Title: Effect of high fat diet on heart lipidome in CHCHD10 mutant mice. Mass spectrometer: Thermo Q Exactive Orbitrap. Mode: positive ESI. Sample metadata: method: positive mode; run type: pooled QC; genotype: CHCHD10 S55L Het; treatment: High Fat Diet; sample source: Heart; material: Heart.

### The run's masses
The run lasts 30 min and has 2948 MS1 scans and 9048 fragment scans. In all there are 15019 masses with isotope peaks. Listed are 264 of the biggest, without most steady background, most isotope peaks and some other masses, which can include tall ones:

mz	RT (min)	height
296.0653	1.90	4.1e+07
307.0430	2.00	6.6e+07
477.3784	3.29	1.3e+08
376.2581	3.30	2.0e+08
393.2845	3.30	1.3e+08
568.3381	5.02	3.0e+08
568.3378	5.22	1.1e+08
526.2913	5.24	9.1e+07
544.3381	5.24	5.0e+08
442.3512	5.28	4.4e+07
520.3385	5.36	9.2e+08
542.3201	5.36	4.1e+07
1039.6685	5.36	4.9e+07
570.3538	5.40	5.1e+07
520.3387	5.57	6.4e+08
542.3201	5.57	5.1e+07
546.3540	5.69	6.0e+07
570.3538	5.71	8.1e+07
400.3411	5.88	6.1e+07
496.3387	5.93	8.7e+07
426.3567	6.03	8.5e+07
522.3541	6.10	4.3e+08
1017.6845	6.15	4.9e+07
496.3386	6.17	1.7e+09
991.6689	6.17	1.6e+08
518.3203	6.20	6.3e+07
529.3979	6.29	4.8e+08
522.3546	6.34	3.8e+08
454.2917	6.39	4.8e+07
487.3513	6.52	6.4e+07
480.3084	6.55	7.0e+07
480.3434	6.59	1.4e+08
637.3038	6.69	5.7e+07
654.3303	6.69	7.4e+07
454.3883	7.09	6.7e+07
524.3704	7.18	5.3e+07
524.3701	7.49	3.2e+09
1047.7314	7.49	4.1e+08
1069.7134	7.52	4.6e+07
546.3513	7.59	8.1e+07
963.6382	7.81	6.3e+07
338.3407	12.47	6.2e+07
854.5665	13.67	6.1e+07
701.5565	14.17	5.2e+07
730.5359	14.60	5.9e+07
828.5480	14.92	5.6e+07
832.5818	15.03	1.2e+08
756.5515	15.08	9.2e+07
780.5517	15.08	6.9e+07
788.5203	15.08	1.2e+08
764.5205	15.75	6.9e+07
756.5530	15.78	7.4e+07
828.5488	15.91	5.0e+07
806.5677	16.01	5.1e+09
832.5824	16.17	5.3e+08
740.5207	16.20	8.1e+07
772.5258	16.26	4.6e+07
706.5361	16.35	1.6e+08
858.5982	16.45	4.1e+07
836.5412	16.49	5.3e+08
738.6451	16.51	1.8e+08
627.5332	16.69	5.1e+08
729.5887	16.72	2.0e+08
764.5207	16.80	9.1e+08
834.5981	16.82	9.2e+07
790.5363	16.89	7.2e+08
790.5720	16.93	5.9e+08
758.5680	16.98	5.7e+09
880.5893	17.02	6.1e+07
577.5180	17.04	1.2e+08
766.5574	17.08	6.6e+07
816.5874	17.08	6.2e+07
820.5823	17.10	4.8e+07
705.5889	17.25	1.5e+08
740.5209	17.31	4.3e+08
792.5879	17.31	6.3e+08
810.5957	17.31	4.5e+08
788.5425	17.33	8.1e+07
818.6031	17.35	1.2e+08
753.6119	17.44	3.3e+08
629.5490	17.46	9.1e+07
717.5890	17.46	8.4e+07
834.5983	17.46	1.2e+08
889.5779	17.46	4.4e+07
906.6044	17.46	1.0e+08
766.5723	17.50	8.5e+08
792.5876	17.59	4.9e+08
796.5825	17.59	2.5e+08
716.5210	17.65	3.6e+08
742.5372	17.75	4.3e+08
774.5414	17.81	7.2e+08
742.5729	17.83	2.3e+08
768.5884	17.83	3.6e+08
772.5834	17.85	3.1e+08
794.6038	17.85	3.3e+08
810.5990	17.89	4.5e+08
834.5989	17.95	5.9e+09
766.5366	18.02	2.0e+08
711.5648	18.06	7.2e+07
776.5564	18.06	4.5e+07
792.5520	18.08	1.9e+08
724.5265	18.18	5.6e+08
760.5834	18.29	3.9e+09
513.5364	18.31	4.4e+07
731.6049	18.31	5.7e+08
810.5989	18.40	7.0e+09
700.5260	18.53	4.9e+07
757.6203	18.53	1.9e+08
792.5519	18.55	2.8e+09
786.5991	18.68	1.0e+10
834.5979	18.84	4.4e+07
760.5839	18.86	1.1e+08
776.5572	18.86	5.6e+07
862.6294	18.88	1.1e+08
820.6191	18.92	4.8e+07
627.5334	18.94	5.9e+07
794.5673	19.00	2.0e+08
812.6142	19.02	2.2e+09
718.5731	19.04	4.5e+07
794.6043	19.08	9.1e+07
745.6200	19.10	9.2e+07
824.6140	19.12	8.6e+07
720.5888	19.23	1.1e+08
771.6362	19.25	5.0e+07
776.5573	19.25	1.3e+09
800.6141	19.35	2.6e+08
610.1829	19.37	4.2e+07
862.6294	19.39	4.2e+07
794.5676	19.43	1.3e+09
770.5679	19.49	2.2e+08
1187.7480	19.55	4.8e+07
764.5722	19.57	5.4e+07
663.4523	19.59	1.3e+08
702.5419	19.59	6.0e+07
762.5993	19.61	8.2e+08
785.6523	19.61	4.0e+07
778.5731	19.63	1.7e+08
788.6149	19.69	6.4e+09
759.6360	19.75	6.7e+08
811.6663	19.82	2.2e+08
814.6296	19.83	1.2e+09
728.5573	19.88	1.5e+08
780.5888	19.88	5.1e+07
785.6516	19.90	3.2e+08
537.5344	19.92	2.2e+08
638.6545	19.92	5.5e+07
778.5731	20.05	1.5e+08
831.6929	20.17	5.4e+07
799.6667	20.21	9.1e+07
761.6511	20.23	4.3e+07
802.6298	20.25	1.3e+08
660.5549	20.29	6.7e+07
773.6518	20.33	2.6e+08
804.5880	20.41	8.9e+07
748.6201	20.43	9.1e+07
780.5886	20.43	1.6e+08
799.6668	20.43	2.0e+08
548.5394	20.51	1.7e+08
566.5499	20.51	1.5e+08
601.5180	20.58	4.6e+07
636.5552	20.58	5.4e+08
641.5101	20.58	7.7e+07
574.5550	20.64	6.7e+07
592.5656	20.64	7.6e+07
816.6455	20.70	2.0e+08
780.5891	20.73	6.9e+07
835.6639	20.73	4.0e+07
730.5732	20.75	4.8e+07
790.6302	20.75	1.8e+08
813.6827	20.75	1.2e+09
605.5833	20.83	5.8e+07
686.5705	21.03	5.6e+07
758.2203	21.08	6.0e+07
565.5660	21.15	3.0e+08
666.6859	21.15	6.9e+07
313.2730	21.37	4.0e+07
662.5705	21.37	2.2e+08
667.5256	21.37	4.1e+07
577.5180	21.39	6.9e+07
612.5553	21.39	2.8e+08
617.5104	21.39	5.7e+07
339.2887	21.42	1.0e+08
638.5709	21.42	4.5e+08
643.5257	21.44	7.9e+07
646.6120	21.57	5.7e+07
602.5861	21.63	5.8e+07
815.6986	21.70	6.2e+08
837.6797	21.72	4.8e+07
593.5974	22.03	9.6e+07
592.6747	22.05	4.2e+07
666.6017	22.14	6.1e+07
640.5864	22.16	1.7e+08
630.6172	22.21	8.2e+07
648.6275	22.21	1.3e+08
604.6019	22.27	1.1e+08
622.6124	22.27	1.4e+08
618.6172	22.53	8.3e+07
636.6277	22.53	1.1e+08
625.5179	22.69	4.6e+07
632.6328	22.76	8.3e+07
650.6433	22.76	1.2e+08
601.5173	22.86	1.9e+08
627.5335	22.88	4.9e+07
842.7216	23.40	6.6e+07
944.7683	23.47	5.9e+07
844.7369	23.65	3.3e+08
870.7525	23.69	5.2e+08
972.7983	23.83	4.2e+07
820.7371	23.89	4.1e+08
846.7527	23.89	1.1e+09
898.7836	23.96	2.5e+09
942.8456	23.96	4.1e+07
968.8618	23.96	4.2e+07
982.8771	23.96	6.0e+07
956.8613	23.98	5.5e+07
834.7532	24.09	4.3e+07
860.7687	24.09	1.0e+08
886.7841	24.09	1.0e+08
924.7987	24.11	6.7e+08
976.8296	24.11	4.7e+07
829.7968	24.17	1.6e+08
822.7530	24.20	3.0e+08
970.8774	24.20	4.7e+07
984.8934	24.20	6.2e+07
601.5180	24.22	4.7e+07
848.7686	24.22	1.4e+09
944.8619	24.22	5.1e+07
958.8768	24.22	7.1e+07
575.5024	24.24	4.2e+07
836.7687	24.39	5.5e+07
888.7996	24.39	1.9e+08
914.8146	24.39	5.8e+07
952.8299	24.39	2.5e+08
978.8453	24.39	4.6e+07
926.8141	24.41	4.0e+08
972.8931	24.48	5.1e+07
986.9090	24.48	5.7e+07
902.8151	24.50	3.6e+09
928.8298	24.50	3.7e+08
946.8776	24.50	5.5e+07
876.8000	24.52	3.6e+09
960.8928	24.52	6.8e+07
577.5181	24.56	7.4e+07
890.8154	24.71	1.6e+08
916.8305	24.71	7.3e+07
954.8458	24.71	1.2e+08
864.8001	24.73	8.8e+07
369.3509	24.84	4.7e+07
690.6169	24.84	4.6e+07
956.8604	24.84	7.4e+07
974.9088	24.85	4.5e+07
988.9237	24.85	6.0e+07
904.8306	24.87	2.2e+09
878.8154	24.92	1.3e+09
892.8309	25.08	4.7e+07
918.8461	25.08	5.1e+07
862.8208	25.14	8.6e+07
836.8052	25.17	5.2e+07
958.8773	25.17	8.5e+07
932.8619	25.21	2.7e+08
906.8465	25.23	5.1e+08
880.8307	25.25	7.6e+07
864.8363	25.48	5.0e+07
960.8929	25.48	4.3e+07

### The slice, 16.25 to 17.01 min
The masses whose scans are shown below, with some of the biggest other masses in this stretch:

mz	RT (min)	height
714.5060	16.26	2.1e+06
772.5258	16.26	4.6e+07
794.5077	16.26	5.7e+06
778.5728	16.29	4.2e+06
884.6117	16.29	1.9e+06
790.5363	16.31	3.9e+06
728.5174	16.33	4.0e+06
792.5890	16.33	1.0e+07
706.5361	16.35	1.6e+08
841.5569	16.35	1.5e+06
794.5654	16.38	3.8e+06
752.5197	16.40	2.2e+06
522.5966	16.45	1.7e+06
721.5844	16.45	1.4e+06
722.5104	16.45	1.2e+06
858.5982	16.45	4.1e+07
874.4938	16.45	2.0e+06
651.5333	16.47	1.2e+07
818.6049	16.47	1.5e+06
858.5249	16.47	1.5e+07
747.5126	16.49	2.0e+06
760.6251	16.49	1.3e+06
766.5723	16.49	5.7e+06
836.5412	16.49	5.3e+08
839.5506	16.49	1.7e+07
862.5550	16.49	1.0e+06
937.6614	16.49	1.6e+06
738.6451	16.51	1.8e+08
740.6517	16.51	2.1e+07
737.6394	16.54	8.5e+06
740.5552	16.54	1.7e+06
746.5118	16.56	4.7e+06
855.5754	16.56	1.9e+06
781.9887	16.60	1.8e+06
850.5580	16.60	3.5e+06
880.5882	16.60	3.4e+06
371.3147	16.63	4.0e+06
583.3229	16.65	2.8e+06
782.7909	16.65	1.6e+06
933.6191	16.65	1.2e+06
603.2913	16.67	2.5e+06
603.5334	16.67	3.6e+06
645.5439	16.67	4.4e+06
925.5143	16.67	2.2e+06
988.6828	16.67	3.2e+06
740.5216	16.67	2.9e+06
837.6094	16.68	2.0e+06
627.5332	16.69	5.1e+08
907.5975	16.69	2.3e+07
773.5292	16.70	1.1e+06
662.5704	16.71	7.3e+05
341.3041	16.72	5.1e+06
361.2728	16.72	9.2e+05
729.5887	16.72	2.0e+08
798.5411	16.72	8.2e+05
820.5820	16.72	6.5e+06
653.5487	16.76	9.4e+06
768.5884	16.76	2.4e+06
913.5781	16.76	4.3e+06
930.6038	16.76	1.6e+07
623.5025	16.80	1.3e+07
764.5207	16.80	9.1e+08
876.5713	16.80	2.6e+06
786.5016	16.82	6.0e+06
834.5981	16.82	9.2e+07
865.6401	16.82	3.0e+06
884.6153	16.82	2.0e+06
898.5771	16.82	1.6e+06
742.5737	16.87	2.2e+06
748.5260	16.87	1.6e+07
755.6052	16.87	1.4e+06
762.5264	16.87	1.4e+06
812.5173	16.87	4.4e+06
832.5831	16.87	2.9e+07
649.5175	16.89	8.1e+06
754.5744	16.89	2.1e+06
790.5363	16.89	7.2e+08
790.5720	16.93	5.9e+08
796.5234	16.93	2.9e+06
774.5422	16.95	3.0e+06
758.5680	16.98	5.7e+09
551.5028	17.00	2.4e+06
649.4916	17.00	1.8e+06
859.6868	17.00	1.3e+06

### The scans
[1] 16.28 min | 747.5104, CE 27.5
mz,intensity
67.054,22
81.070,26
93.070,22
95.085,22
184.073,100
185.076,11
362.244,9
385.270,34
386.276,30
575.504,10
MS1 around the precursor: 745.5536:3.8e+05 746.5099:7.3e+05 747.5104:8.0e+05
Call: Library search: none. No confident formula. By mass alone: 95.085 C7H11+, 93.070 C7H9+, 81.070 C6H9+, 67.054 C5H7+.

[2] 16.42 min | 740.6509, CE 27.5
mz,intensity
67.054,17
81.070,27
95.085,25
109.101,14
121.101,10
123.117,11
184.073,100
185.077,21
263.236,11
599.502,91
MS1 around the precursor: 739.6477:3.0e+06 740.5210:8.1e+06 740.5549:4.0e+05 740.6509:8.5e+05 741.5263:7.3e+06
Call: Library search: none. No confident formula. By mass alone: 123.117 C9H15+, 121.101 C9H13+, 109.101 C8H13+, 95.085 C7H11+, 81.070 C6H9+, 67.054 C5H7+. The spectrum may be mixed.

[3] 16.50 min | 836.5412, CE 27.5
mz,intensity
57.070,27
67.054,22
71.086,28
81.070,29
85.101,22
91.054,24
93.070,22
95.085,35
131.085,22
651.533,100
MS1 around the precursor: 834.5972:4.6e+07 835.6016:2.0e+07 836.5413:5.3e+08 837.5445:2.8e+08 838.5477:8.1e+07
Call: Lipid: PS 40:6 (C46H78NO10P, [M+H]+).
Peak formulas, by exact mass:
  57.070 = C4H9+
  67.054 = C5H7+
  71.086 = C5H11+
  81.070 = C6H9+
  85.101 = C6H13+
  91.054 = C7H7+
  93.070 = C7H9+
  95.085 = C7H11+
  131.085 = C10H11+

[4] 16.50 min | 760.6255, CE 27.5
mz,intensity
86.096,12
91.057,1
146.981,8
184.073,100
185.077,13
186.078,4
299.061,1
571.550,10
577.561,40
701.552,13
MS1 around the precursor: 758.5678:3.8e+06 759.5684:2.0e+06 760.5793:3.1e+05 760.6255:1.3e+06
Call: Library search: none. No confident formula. Mass differences fit C3H9N to 701.552. By mass alone: 86.096 C5H12N+.

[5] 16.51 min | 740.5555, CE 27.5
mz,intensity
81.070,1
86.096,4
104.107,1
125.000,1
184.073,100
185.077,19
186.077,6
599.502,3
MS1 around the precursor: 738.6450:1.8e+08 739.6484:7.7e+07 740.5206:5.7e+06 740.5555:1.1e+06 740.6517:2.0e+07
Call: Likely the lipid PC O-34:4 (C42H78NO7P, [M+H]+). Confidence 0.84. The spectrum may be mixed.

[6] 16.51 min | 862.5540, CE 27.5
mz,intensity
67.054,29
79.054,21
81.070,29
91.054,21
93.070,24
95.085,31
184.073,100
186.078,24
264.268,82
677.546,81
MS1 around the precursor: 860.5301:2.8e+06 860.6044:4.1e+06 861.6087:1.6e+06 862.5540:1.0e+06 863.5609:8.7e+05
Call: Lipid: PS 42:7 (C48H80NO10P, [M+H]+).
Peak formulas, by exact mass:
  67.054 = C5H7+
  79.054 = C6H7+
  81.070 = C6H9+
  91.054 = C7H7+
  93.070 = C7H9+
  95.085 = C7H11+
  264.268 = C18H34N+

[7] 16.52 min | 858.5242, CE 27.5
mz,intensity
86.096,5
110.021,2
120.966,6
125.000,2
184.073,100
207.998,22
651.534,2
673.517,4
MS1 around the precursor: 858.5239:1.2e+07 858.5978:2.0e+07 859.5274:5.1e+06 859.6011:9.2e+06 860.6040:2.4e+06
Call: Elutes with scan 3, and together they fit one molecule, C46H78NO10P, as [M+H]+ there and [M+Na]+ here. That would make the ion C46H78NNaO10P+.
Peak formulas, by exact mass:
  86.096 = C5H12N+
  207.998 = C3H8NNaO6P+

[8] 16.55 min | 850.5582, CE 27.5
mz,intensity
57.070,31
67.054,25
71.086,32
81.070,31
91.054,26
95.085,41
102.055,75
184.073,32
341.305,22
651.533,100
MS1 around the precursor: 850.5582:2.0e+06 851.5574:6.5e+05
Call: Ion C47H81NO10P+, likely [M+H]+ of C47H80NO10P; structure open. Confidence 0.89. Class: Glycerophospholipids.
Peak formulas, by exact mass:
  57.070 = C4H9+
  67.054 = C5H7+
  71.086 = C5H11+
  81.070 = C6H9+
  91.054 = C7H7+
  95.085 = C7H11+
  102.055 = C4H8NO2+
  341.305 = C21H41O3+
Candidates for C47H80NO10P [M+H]+, with the chance of each:
  45% CCC=CCC=CCC=CCC=CCC=CCC=CCCC(=O)OC(COC(=O)CCCCCCCCCCCCCCCCC)COP(=O)(O)OCCNCC(=O)O
  55% none of these

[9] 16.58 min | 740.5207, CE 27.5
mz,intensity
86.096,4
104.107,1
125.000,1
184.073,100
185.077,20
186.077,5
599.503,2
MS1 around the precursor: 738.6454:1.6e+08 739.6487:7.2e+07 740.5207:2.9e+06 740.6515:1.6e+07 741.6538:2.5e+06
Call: Ion C41H75NO8P+, likely [M+H]+ of C41H74NO8P; structure open. Confidence 0.93. Class: Glycerophospholipids.

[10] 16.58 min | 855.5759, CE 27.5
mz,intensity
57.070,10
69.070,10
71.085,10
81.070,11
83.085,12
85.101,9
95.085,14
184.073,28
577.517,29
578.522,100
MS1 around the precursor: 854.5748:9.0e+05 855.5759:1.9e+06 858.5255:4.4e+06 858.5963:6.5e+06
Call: Ion formula C43H85NO13P+; adduct and structure open. What was isolated is the M+1 isotope of that ion. Confidence 0.95.

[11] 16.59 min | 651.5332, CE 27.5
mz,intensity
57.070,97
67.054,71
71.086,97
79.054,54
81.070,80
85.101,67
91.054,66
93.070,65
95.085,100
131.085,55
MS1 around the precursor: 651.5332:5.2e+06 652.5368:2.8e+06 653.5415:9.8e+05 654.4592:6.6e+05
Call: Elutes with scan 3, whose fragments include this mass, so it may be a piece broken off in the ion source. Without that clue: Best ion formula, uncertain: C43H71O4+.
Peak formulas, by exact mass:
  57.070 = C4H9+
  67.054 = C5H7+
  71.086 = C5H11+
  79.054 = C6H7+
  81.070 = C6H9+
  85.101 = C6H13+
  91.054 = C7H7+
  93.070 = C7H9+
  95.085 = C7H11+
  131.085 = C10H11+

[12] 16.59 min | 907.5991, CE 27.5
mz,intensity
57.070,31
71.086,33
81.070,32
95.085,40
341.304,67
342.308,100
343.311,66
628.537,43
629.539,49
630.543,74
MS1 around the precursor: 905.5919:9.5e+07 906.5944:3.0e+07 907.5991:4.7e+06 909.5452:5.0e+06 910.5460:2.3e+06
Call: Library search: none. No confident formula. By mass alone: 95.085 C7H11+, 81.070 C6H9+, 71.086 C5H11+, 57.070 C4H9+.

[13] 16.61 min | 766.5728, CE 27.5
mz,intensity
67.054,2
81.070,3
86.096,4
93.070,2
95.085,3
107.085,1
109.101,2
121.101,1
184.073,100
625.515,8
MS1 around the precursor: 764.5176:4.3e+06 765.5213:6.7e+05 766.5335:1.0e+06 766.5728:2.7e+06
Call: Lipid: PC O-36:5 (C44H80NO7P, [M+H]+).
Peak formulas, by exact mass:
  625.515 = C34H74O7P+

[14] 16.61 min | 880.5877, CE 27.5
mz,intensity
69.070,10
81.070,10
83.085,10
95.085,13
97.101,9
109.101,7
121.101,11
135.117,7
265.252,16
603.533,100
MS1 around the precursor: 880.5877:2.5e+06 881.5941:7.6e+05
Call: Level 3: PI 36:2 | C45H83O13P | [M+NH4]+.
Peak formulas, by exact mass:
  69.070 = C5H9+
  81.070 = C6H9+
  83.085 = C6H11+
  95.085 = C7H11+
  97.101 = C7H13+
  109.101 = C8H13+
  121.101 = C9H13+
  135.117 = C10H15+
  265.252 = C18H33O+
  603.533 = C39H71O4+

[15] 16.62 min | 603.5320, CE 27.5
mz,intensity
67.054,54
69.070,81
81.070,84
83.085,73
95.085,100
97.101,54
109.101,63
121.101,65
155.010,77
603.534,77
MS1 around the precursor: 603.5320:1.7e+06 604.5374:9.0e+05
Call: Ion C39H71O4+, likely [M+H-H2O]+ of C39H72O5; structure open. Confidence 0.91.
Peak formulas, by exact mass:
  67.054 = C5H7+
  69.070 = C5H9+
  81.070 = C6H9+
  83.085 = C6H11+
  95.085 = C7H11+
  97.101 = C7H13+
  109.101 = C8H13+
  121.101 = C9H13+
  603.534 = C39H71O4+ precursor

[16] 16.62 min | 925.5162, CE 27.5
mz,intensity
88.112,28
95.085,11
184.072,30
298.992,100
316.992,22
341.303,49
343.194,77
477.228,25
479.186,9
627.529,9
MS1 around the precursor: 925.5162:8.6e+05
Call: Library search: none. No confident formula. By mass alone: 95.085 C7H11+, 88.112 C5H14N+.

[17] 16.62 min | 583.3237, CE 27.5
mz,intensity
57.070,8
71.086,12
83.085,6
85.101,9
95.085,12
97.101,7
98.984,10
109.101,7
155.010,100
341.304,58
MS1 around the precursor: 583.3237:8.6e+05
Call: [M+H-H2O]+ of LPI 18:0, C27H53O12P. Confidence 0.90.
Peak formulas, by exact mass:
  57.070 = C4H9+
  71.086 = C5H11+
  83.085 = C6H11+
  85.101 = C6H13+
  95.085 = C7H11+
  97.101 = C7H13+
  98.984 = H4O4P+
  109.101 = C8H13+
  155.010 = C3H8O5P+
  341.304 = C21H41O3+

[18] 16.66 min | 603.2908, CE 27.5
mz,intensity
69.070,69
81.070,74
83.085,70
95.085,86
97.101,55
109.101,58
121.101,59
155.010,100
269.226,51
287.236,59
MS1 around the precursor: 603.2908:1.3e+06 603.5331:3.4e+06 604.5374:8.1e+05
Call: Tentatively the lipid LPI 20:4 (C29H49O12P, [M+H-H2O]+). Confidence 0.55. The spectrum may be mixed.
Peak formulas, by exact mass:
  69.070 = C5H9+
  81.070 = C6H9+
  83.085 = C6H11+
  95.085 = C7H11+
  97.101 = C7H13+
  109.101 = C8H13+
  121.101 = C9H13+
  155.010 = C3H8O5P+
  269.226 = C20H29+
  287.236 = C20H31O+

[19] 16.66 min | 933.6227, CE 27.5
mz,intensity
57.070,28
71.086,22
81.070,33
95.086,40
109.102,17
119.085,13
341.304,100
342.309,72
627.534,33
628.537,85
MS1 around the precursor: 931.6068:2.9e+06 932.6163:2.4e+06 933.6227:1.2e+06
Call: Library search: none. No confident formula. By mass alone: 119.085 C9H11+, 95.086 C7H11+, 81.070 C6H9+, 71.086 C5H11+, 57.070 C4H9+.

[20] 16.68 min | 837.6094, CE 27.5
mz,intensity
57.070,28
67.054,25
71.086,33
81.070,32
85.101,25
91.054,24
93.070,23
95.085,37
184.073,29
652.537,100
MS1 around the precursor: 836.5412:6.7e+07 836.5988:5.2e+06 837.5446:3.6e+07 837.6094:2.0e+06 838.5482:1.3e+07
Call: Ion formula C47H86N2O8P+; adduct and structure open. This ion alone may not settle the call. Confidence 0.91. The spectrum may be mixed.
Peak formulas, by exact mass:
  57.070 = C4H9+
  67.054 = C5H7+
  71.086 = C5H11+
  81.070 = C6H9+
  85.101 = C6H13+
  91.054 = C7H7+
  93.070 = C7H9+
  95.085 = C7H11+

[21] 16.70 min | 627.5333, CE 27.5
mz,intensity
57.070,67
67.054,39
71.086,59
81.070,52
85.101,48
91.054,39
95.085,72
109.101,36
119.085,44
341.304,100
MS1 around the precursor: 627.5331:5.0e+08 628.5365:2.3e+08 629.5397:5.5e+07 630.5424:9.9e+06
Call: Best ion formula, uncertain: C41H71O4+. Confidence 0.51.
Peak formulas, by exact mass:
  57.070 = C4H9+
  67.054 = C5H7+
  71.086 = C5H11+
  81.070 = C6H9+
  85.101 = C6H13+
  91.054 = C7H7+
  95.085 = C7H11+
  109.101 = C8H13+
  119.085 = C9H11+
  341.304 = C21H41O3+

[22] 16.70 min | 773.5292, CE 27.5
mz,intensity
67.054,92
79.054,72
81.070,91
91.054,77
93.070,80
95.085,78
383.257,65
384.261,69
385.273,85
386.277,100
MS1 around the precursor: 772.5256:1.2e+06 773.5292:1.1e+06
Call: Best ion formula, uncertain: C45H75NO7P+. What was isolated is the M+1 isotope of that ion. Confidence 0.83.

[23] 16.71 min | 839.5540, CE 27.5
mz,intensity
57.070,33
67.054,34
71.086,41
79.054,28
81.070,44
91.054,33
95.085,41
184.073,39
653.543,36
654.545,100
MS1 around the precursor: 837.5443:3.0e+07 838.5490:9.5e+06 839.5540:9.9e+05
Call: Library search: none. No confident formula. By mass alone: 95.085 C7H11+, 91.054 C7H7+, 81.070 C6H9+, 79.054 C6H7+, 71.086 C5H11+, 67.054 C5H7+, 57.070 C4H9+.

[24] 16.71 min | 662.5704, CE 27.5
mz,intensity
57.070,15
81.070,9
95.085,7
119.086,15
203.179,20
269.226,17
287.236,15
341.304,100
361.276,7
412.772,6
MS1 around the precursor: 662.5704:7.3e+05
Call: [M+NH4]+ of C41H72O5. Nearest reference: DG 18:0_20:4; the fit is partial.
Peak formulas, by exact mass:
  95.085 = C7H11+
  119.086 = C9H11+
  203.179 = C15H23+
  269.226 = C20H29+
  287.236 = C20H31O+
  341.304 = C21H41O3+

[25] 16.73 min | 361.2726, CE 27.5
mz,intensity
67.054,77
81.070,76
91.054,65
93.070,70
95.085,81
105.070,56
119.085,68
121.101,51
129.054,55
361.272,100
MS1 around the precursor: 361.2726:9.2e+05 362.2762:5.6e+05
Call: Tentative: *OCC1CO1 with * = one 20:4 acyl chain (C23H36O3, [M+H]+).
Peak formulas, by exact mass:
  81.070 = C6H9+
  91.054 = C7H7+
  93.070 = C7H9+
  95.085 = C7H11+
  105.070 = C8H9+
  119.085 = C9H11+
  121.101 = C9H13+
  129.054 = C6H9O3+
  361.272 = C23H37O3+ precursor

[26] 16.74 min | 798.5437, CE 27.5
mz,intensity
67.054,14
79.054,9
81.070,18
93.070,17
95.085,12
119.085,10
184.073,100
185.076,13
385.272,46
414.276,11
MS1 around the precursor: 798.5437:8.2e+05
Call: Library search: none. No confident formula. By mass alone: 119.085 C9H11+, 95.085 C7H11+, 93.070 C7H9+, 81.070 C6H9+, 79.054 C6H7+, 67.054 C5H7+.

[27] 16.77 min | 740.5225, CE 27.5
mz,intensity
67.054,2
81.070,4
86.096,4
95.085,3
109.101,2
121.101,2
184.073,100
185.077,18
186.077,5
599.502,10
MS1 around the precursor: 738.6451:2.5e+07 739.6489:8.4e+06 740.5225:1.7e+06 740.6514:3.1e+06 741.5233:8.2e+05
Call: Ion formula C41H75NO8P+; adduct and structure open. Confidence 1.00.
Peak formulas, by exact mass:
  599.502 = C39H67O4+

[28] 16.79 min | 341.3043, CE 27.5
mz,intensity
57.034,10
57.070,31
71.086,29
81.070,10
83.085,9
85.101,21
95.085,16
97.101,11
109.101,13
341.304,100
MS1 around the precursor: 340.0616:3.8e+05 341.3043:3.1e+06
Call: Ion formula C21H41O3+; adduct and structure open. Confidence 1.00.
Peak formulas, by exact mass:
  57.034 = C3H5O+
  57.070 = C4H9+
  71.086 = C5H11+
  81.070 = C6H9+
  83.085 = C6H11+
  85.101 = C6H13+
  95.085 = C7H11+
  97.101 = C7H13+
  109.101 = C8H13+
  341.304 = C21H41O3+ precursor

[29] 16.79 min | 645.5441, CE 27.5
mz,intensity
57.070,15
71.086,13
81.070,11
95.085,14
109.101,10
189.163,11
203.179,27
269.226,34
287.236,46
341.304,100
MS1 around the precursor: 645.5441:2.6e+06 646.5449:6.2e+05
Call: Ion C41H73O5+, likely [M+H]+ of C41H72O5; structure open. Confidence 0.97.
Peak formulas, by exact mass:
  57.070 = C4H9+
  71.086 = C5H11+
  81.070 = C6H9+
  95.085 = C7H11+
  109.101 = C8H13+
  189.163 = C14H21+
  203.179 = C15H23+
  269.226 = C20H29+
  287.236 = C20H31O+
  341.304 = C21H41O3+

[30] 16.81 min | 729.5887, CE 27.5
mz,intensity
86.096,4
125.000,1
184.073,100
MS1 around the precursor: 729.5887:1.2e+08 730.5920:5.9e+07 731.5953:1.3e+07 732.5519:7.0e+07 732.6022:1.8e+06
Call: [M+H]+ of SM 36:2;O2, C41H81N2O6P. Confidence 0.97.

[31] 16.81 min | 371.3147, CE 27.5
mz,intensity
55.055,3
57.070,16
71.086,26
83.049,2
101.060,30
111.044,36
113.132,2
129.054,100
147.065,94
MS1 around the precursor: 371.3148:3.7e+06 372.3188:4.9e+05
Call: Level 2: Di(2-ethylhexyl) adipate | C22H42O4 | [M+H]+ | CCCCC(CC)COC(=O)CCCCC(=O)OCC(CC)CCCC.
Peak formulas, by exact mass:
  55.055 = C4H7+
  57.070 = C4H9+ from *CCCC
  71.086 = C5H11+
  101.060 = C5H9O2+
  111.044 = C6H7O2+
  129.054 = C6H9O3+
  147.065 = C6H11O4+

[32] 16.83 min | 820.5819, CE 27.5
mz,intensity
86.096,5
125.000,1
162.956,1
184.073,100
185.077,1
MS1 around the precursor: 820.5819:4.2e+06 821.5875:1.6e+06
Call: Ion formula C47H83NO8P+; adduct and structure open. Confidence 0.99. Class: Glycerophospholipids.
Peak formulas, by exact mass:
  86.096 = C5H12N+

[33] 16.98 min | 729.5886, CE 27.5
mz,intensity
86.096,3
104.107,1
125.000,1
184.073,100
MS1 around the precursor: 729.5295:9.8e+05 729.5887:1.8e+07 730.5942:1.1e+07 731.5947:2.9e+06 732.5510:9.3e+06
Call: [M+H]+ of SM 36:2;O2, C41H81N2O6P. Confidence 0.97.

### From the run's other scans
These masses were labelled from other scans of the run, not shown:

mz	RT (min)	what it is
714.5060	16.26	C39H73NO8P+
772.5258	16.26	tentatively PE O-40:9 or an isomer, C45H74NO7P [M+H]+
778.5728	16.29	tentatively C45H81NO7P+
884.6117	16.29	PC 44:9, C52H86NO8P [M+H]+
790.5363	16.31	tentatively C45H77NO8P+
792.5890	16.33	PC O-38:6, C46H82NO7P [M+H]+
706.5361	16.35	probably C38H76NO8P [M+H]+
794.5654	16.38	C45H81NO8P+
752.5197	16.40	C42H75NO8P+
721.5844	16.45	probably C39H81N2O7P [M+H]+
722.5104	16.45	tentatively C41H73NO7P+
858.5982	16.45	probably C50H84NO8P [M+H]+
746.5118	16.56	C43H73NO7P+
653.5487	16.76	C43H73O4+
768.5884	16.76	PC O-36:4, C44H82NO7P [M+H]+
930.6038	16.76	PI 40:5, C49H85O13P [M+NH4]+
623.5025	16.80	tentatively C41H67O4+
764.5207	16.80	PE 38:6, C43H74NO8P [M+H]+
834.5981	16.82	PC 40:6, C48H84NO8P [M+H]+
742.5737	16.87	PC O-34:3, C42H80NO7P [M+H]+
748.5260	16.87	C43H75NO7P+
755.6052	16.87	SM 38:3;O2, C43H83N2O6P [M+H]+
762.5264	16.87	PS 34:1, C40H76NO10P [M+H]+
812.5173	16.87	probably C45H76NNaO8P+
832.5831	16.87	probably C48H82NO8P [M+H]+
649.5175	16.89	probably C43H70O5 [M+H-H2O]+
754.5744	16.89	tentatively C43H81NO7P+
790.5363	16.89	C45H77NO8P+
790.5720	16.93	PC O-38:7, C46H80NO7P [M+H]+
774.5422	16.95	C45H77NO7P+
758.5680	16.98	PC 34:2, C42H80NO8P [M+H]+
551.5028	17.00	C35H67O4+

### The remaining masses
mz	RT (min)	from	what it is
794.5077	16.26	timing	probably [M+Na]+ of the molecule that gives 772.5258 (tentatively PE O-40:9 or an isomer)
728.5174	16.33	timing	probably [M+Na]+ of the molecule that gives 706.5361 (C38H76NO8P)
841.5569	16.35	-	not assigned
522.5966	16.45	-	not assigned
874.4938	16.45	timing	probably [M+K]+ of the molecule that gives 836.5412 (PS 40:6)
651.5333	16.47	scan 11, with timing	C43H71O4+, probably an in-source fragment of the molecule that gives 836.5412 (PS 40:6)
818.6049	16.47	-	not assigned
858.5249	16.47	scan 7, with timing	probably [M+Na]+ of the molecule that gives 836.5412 (PS 40:6)
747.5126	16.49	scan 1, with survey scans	probably an isotope peak of 746.5118
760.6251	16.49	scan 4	not assigned
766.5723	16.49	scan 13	PC O-36:5, C44H80NO7P [M+H]+
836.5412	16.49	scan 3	PS 40:6, C46H78NO10P [M+H]+
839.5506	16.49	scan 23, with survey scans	probably an isotope peak of 836.5412
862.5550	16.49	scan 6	PS 42:7, C48H80NO10P [M+H]+
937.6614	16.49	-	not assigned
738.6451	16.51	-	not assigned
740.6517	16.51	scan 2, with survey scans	probably an isotope peak of 738.6451
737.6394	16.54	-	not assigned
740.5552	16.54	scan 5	likely PC O-34:4, C42H78NO7P [M+H]+ (the spectrum may be mixed)
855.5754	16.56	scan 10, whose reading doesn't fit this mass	not assigned
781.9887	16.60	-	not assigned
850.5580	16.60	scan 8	probably C47H80NO10P [M+H]+
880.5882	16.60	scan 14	PI 36:2, C45H83O13P [M+NH4]+
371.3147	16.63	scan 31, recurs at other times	putatively Di(2-ethylhexyl) adipate, C22H42O4 [M+H]+, usually a lab contaminant (perhaps background, or a peak's tail)
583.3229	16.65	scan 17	LPI 18:0, C27H53O12P [M+H-H2O]+
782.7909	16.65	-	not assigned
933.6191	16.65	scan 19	not assigned
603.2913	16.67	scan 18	tentatively LPI 20:4, C29H49O12P [M+H-H2O]+ (the spectrum may be mixed)
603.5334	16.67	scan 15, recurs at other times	probably C39H72O5 [M+H-H2O]+ (perhaps background, or a peak's tail)
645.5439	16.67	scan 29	probably C41H72O5 [M+H]+
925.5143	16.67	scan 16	not assigned
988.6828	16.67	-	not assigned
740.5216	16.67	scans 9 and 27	probably C41H74NO8P [M+H]+
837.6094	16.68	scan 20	probably C47H86N2O8P+ (the spectrum may be mixed)
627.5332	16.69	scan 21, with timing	probably [M+H-H2O]+ of the molecule that gives 645.5439 (C41H72O5)
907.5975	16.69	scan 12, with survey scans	probably an isotope peak of 904.5883
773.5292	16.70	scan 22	perhaps an isotope peak of C45H75NO7P+
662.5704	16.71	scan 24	tentatively DG 18:0_20:4 or an isomer, C41H72O5 [M+NH4]+
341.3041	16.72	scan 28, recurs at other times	C21H41O3+ (perhaps background, or a peak's tail)
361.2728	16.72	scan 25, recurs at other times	probably C23H36O3 [M+H]+, usually a lab contaminant (perhaps background, or a peak's tail)
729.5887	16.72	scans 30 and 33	SM 36:2;O2, C41H81N2O6P [M+H]+
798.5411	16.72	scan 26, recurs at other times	not assigned (perhaps background, or a peak's tail)
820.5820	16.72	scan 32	C47H83NO8P+
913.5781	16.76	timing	probably [M+H]+ of the molecule that gives 930.6038 (PI 40:5)
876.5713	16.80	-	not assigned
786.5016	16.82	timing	probably [M+Na]+ of the molecule that gives 764.5207 (PE 38:6)
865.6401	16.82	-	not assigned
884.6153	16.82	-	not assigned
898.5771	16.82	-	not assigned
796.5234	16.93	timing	probably [M+K]+ of the molecule that gives 758.5680 (PC 34:2)
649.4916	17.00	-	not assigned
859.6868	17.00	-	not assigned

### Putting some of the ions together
- At 16.26 min, 2 masses probably come from one molecule, tentatively PE O-40:9 or an isomer (C45H74NO7P): 772.5258 [M+H]+ and 794.5077 [M+Na]+.
- At 16.35 min, 2 masses probably come from one molecule, C38H76NO8P: 706.5361 [M+H]+ and 728.5174 [M+Na]+.
- At 16.49 min, 4 masses probably come from one molecule, PS 40:6 (C46H78NO10P): 836.5412 [M+H]+, 858.5249 [M+Na]+, 874.4938 [M+K]+ and 651.5333 fragment.
- At 16.67 min, 2 masses probably come from one molecule, C41H72O5: 645.5439 [M+H]+ and 627.5332 [M+H-H2O]+.
- At 16.76 min, 2 masses probably come from one molecule, PI 40:5 (C49H85O13P): 930.6038 [M+NH4]+ and 913.5781 [M+H]+.
- At 16.80 min, 2 masses probably come from one molecule, PE 38:6 (C43H74NO8P): 764.5207 [M+H]+ and 786.5016 [M+Na]+.
- At 16.98 min, 2 masses probably come from one molecule, PC 34:2 (C42H80NO8P): 758.5680 [M+H]+ and 796.5234 [M+K]+.